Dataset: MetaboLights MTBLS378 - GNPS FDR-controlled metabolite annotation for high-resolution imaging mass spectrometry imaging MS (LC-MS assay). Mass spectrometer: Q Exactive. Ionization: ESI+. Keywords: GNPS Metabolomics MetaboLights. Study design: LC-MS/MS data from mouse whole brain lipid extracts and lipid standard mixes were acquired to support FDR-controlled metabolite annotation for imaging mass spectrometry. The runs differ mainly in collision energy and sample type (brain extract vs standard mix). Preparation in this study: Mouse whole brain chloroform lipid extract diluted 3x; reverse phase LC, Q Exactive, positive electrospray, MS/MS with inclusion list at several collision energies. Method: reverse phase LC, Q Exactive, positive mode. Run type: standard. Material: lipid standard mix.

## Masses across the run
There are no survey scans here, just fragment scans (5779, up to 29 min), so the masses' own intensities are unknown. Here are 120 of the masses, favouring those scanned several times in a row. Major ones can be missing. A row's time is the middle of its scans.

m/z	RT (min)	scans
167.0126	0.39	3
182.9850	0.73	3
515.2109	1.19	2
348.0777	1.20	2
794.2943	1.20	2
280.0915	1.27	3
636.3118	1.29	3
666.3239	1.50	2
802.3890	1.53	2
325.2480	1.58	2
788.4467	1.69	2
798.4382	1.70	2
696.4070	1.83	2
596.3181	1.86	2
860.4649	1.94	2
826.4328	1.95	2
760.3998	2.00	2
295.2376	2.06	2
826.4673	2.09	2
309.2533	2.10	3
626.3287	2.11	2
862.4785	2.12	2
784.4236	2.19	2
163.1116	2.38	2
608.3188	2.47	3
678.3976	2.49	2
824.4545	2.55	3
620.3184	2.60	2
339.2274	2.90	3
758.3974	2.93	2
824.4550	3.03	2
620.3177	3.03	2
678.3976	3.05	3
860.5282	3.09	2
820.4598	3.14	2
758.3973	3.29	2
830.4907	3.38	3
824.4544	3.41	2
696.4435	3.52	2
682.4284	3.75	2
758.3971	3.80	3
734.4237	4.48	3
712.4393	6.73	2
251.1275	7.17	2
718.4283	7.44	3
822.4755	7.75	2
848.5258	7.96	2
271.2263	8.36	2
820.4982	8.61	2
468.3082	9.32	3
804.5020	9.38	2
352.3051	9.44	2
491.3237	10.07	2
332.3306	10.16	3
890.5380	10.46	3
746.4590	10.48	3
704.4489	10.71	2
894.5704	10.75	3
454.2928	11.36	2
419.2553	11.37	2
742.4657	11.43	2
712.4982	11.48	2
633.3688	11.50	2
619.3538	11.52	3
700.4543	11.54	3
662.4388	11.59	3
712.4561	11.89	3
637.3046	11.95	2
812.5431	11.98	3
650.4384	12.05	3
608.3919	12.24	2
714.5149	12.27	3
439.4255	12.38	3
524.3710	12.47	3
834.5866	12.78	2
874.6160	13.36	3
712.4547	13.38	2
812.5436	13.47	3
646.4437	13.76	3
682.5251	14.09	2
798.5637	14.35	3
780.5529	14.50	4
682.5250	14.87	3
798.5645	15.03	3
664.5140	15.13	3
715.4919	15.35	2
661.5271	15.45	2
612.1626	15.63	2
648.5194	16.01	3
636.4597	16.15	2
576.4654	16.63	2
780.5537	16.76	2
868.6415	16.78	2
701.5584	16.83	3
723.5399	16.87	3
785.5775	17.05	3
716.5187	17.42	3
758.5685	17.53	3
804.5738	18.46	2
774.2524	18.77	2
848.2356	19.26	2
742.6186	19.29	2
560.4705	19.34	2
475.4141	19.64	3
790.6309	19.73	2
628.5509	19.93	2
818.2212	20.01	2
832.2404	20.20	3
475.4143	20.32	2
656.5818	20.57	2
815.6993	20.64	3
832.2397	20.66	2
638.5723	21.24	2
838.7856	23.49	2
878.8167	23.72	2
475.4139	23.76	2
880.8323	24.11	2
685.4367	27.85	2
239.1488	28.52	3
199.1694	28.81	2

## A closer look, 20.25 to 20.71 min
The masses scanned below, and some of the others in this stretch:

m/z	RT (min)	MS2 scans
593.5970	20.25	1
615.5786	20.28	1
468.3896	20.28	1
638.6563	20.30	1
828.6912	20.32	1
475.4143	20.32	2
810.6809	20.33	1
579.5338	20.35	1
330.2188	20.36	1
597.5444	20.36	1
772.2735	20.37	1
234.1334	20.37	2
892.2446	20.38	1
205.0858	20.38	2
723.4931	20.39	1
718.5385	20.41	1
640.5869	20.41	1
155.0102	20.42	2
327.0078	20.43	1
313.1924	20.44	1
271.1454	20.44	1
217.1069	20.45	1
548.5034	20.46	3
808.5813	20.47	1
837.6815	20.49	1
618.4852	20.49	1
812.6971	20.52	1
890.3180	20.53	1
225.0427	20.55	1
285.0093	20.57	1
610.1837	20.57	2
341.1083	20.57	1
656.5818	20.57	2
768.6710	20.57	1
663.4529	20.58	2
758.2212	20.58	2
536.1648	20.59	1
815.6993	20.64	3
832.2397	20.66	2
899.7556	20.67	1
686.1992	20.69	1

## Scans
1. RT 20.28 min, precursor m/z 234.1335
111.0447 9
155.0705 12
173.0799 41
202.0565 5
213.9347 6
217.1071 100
Losses from the precursor: NH3 to 217.1071. Peaks explained: 217.1071 C10H17O5+, 155.0705 C8H11O3+, 111.0447 C6H7O2+. Likely Lactone G (AA-DEG), O=C1CCCCC(=O)OCCOCCO1 or a close isomer (C10H16O5, [M+NH4]+). Estimated probability 0.82.
Possible structures for C10H16O5 [M+NH4]+ (probability): 42% Lactone G (AA-DEG), O=C1CCCCC(=O)OCCOCCO1; 58% other

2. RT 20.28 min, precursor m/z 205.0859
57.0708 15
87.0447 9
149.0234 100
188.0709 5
Losses from the precursor: C4H8 to 149.0234. Assigned product ions: 149.0234 C8H5O3+, 87.0447 C4H7O2+, 57.0708 C4H9+. Likely Monobutyl phthalate, CCCCOC(=O)c1ccccc1C(=O)O or a close isomer (C12H14O4, [M+H-H2O]+). Estimated probability 0.82.
Possible structures for C12H14O4 [M+H-H2O]+ (probability): 33% Monobutyl phthalate, CCCCOC(=O)c1ccccc1C(=O)O; 67% other

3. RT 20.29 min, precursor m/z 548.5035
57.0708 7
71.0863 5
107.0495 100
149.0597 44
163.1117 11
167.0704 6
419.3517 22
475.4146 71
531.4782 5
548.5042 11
Fragment formulas: 475.4146 C31H55O3+, 149.0597 C9H9O2+, 107.0495 C7H7O+. Likely Irganox 1076, CCCCCCCCCCCCCCCCCCOC(=O)CCc1cc(C(C)(C)C)c(O)c(C(C)(C)C)c1 or a close isomer (C35H62O3, [M+NH4]+). Estimated probability 0.72. Likely class: Fatty Acyls.

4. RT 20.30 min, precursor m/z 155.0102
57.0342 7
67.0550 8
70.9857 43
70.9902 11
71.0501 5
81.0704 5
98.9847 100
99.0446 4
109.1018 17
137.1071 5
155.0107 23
Fragment formulas: 98.9847 H4O4P+, 57.0342 C3H5O+. C3H8O5P+; most likely C3H7O5P as [M+H]+. No structure assigned. Estimated probability 0.78.

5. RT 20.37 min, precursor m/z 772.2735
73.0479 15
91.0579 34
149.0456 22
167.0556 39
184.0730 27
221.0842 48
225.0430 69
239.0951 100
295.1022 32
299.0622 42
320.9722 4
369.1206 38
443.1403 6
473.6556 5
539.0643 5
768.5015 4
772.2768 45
Reads as siloxane background ion. Estimated probability 0.95.

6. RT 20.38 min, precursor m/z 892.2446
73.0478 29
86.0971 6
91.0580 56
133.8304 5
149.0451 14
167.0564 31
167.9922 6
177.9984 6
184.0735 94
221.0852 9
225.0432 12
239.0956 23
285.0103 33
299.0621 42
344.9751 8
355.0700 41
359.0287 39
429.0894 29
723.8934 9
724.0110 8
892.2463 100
Reads as siloxane background ion. Estimated probability 0.95.

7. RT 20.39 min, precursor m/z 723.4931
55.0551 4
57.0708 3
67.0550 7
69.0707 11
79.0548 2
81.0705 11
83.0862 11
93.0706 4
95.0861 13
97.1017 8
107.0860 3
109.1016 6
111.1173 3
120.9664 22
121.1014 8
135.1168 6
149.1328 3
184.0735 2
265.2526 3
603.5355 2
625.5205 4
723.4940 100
Losses from the precursor: H3PO4 to 625.5205. Fragments: 121.1014 C9H13+, 97.1017 C7H13+, 95.0861 C7H11+, 83.0862 C6H11+, 81.0705 C6H9+, 69.0707 C5H9+. Tentative composition C39H73NaO8P+. Estimated probability 0.81. Likely class: Glycerophospholipids.

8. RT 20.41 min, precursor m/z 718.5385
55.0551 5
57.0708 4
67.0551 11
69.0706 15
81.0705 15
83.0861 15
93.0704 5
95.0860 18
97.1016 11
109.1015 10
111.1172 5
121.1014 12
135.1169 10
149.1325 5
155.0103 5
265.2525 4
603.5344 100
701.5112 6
Ion formula C39H77NO8P+; adduct and structure open. Estimated probability 0.99. Likely class: Glycerophospholipids.

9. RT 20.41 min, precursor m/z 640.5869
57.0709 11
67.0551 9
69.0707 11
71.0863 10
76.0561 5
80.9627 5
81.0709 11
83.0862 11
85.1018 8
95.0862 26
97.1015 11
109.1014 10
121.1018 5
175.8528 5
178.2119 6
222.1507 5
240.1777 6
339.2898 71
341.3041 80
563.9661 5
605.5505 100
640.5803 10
Fragments: 605.5505 C39H73O4+, 339.2898 C21H39O3+, 95.0862 C7H11+. Level 3: DG 18:0_18:1 | C39H74O5 | [M+NH4]+.

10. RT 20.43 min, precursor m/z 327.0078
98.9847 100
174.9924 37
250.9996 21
Tentative composition C9H19Cl3O4P+. Estimated probability 0.80.
Possible structures for C9H18Cl3O4P [M+H]+ (probability): 19% Tris(2-chloropropyl) phosphate, CC(Cl)COP(=O)(OCC(C)Cl)OCC(C)Cl; 17% Tris(1-chloro-2-propyl)phosphate, CC(CCl)OP(=O)(OC(C)CCl)OC(C)CCl; 6% bis(1-chloropropan-2-yl) 2-chloropropyl phosphate, CC(Cl)COP(=O)(OC(C)CCl)OC(C)CCl; 4% 1-chloropropan-2-yl bis(2-chloropropyl) phosphate, CC(Cl)COP(=O)(OCC(C)Cl)OC(C)CCl; 4% Tris(3-chloropropyl) phosphate, O=P(OCCCCl)(OCCCCl)OCCCCl; 50% other

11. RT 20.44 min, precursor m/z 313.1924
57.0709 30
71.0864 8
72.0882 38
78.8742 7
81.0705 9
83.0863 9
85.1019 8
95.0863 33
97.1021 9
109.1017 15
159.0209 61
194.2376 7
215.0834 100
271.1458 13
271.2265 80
Losses from the precursor: C3H6 to 271.1458. Tentative composition C17H30O3P+. The call may need more than this one scan. Estimated probability 0.67.

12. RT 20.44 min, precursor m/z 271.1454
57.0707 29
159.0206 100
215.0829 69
Losses from the precursor: C4H8 to 215.0829. Fragment formulas: 159.0206 C6H8O3P+, 57.0707 C4H9+. C14H24O3P+; most likely C14H23O3P as [M+H]+. No structure assigned. Estimated probability 0.87. Likely class: Benzene and substituted derivatives.
Possible structures for C14H23O3P [M+H]+ (probability): 20% (2,4-ditert-butylphenyl) dihydrogen phosphite, CC(C)(C)c1ccc(OP(O)O)c(C(C)(C)C)c1; 80% other

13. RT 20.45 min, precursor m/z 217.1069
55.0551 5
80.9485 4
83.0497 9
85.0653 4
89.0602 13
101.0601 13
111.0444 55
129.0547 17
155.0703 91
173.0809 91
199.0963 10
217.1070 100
Losses from the precursor: H2O to 199.0963. Assigned ions: 173.0809 C8H13O4+, 155.0703 C8H11O3+, 129.0547 C6H9O3+, 111.0444 C6H7O2+. [M+H]+ of C10H16O5; best candidate, uncertain: Lactone G (AA-DEG), O=C1CCCCC(=O)OCCOCCO1. Estimated probability 0.62.
Possible structures for C10H16O5 [M+H]+ (probability): 62% Lactone G (AA-DEG), O=C1CCCCC(=O)OCCOCCO1; 38% other

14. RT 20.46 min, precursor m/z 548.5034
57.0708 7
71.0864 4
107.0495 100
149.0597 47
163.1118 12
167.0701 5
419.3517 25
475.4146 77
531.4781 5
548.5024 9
Peaks explained: 475.4146 C31H55O3+, 163.1118 C11H15O+, 149.0597 C9H9O2+, 107.0495 C7H7O+. Likely Irganox 1076, CCCCCCCCCCCCCCCCCCOC(=O)CCc1cc(C(C)(C)C)c(O)c(C(C)(C)C)c1 or a close isomer (C35H62O3, [M+NH4]+). Estimated probability 0.75.

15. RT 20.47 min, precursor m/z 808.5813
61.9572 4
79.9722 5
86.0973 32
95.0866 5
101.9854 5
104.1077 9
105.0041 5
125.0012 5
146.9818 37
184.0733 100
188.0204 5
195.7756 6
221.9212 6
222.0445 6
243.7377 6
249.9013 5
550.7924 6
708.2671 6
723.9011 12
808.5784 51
Small ions: 104.1077 C5H14NO+, 86.0973 C5H12N+.

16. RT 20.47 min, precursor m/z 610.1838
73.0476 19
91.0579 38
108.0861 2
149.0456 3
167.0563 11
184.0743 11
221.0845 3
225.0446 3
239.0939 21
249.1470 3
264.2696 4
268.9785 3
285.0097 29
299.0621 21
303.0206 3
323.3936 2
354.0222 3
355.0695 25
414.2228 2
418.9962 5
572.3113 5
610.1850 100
Reads as siloxane background ion. Estimated probability 0.95.

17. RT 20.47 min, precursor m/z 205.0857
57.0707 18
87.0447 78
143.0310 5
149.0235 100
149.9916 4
Losses from the precursor: C4H8 to 149.0235. Peaks explained: 149.0235 C8H5O3+, 87.0447 C4H7O2+, 57.0707 C4H9+. Likely Monobutyl phthalate, CCCCOC(=O)c1ccccc1C(=O)O or a close isomer (C12H14O4, [M+H-H2O]+). Estimated probability 0.80.
Possible structures for C12H14O4 [M+H-H2O]+ (probability): 37% Monobutyl phthalate, CCCCOC(=O)c1ccccc1C(=O)O; 63% other

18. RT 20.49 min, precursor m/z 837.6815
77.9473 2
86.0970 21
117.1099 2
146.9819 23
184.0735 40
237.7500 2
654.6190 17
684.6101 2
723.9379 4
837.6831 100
Assigned product ions: 146.9819 C2H5NaO4P+, 86.0970 C5H12N+. Tentative composition C47H95N2NaO6P+. Estimated probability 0.65.

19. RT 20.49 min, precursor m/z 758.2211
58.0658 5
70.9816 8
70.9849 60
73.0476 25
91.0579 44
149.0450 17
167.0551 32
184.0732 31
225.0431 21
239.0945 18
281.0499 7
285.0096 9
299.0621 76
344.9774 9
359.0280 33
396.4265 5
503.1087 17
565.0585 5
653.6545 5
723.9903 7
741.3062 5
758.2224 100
Reads as siloxane background ion. Estimated probability 0.95.

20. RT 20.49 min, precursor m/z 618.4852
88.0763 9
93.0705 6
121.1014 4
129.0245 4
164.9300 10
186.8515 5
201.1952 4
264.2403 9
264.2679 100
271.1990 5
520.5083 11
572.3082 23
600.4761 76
Losses from the precursor: H2O to 600.4761. Ion formula C34H69NO6P+; adduct and structure open. A better scan would help confirm this.

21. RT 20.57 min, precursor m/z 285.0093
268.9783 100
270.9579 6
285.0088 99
Reads as inorganic or metal-containing ion. Estimated probability 0.65.

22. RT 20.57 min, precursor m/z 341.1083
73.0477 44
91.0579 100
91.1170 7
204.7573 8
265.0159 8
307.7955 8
Tentative composition C16H22ClN2O2S+. Estimated probability 0.51.

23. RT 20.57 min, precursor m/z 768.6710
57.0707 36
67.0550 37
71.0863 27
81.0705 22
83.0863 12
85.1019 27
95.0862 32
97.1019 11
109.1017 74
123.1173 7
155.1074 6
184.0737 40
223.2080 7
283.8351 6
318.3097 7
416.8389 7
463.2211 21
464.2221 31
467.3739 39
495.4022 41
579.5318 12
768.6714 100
Small ions: 109.1017 C8H13+, 95.0862 C7H11+, 71.0863 C5H11+, 67.0550 C5H7+, 57.0707 C4H9+.

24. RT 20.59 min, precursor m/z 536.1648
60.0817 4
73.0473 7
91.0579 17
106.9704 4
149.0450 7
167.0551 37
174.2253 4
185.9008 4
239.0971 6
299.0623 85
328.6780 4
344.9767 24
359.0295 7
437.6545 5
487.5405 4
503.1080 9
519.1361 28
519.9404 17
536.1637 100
Reads as siloxane background ion. Estimated probability 0.95.

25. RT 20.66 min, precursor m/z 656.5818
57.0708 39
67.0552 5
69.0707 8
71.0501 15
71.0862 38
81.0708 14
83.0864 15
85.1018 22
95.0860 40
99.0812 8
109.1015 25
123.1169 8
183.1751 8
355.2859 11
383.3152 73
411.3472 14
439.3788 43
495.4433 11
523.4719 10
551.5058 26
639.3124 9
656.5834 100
Peaks explained: 439.3788 C27H51O4+, 95.0860 C7H11+, 57.0708 C4H9+. Level 3: TG 36:0 | C39H74O6 | [M+NH4]+. Only the total of carbons and double bonds is known.

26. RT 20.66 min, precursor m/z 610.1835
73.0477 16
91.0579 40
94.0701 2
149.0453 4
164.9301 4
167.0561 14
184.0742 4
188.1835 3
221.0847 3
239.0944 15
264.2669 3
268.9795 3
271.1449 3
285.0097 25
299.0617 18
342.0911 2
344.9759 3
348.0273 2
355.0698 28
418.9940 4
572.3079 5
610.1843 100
Reads as siloxane background ion. Estimated probability 0.95.

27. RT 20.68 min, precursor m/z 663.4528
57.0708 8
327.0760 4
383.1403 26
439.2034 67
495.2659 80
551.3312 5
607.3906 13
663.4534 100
Assigned ions: 551.3312 C34H48O4P+, 439.2034 C26H32O4P+, 57.0708 C4H9+. Ion formula C42H64O4P+; adduct and structure open.

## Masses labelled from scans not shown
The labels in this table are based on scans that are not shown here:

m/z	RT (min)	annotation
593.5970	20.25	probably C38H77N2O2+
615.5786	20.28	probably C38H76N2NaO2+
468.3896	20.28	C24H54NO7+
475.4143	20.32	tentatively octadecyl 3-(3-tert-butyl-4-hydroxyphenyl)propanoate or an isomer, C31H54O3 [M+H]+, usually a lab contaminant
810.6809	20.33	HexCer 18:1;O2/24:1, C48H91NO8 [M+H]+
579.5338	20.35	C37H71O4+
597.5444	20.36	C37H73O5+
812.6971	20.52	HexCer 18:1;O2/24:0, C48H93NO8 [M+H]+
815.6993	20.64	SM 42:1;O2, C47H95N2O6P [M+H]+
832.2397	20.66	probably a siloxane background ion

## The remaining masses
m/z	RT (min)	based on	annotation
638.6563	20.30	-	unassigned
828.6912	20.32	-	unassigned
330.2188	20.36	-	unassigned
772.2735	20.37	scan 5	probably a siloxane background ion
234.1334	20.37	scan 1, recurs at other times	likely Lactone G (AA-DEG) or an isomer, C10H16O5 [M+NH4]+, usually a lab contaminant (perhaps background, or a peak's tail)
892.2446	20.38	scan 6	probably a siloxane background ion
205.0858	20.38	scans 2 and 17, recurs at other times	likely Monobutyl phthalate or an isomer, C12H14O4 [M+H-H2O]+, usually a lab contaminant (perhaps background, or a peak's tail)
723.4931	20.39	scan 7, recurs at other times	tentatively C39H73NaO8P+ (perhaps background, or a peak's tail)
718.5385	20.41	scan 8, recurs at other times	C39H77NO8P+ (perhaps background, or a peak's tail)
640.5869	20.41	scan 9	DG 18:0_18:1, C39H74O5 [M+NH4]+
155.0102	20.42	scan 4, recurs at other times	probably C3H7O5P [M+H]+ (perhaps background, or a peak's tail)
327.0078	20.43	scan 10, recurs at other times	tentatively C9H19Cl3O4P+ (perhaps background, or a peak's tail)
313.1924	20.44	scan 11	tentatively C17H30O3P+
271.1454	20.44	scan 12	probably C14H23O3P [M+H]+
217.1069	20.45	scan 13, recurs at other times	tentatively Lactone G (AA-DEG), C10H16O5 [M+H]+, usually a lab contaminant (perhaps background, or a peak's tail)
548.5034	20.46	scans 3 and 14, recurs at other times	likely Irganox 1076 or an isomer, C35H62O3 [M+NH4]+, usually a lab contaminant (perhaps background, or a peak's tail)
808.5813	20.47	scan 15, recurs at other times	unassigned (perhaps background, or a peak's tail)
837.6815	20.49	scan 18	tentatively C47H95N2NaO6P+
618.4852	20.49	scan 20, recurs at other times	probably C34H69NO6P+ (perhaps background, or a peak's tail)
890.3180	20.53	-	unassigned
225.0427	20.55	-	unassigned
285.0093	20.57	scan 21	probably an inorganic or metal-containing ion
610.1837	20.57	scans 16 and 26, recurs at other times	probably a siloxane background ion (perhaps background, or a peak's tail)
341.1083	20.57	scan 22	tentatively C16H22ClN2O2S+
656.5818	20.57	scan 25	TG 36:0, C39H74O6 [M+NH4]+
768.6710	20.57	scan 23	unassigned
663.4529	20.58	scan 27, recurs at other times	probably C42H64O4P+ (perhaps background, or a peak's tail)
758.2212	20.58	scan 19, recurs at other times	probably a siloxane background ion (perhaps background, or a peak's tail)
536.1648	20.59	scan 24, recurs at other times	probably a siloxane background ion (perhaps background, or a peak's tail)
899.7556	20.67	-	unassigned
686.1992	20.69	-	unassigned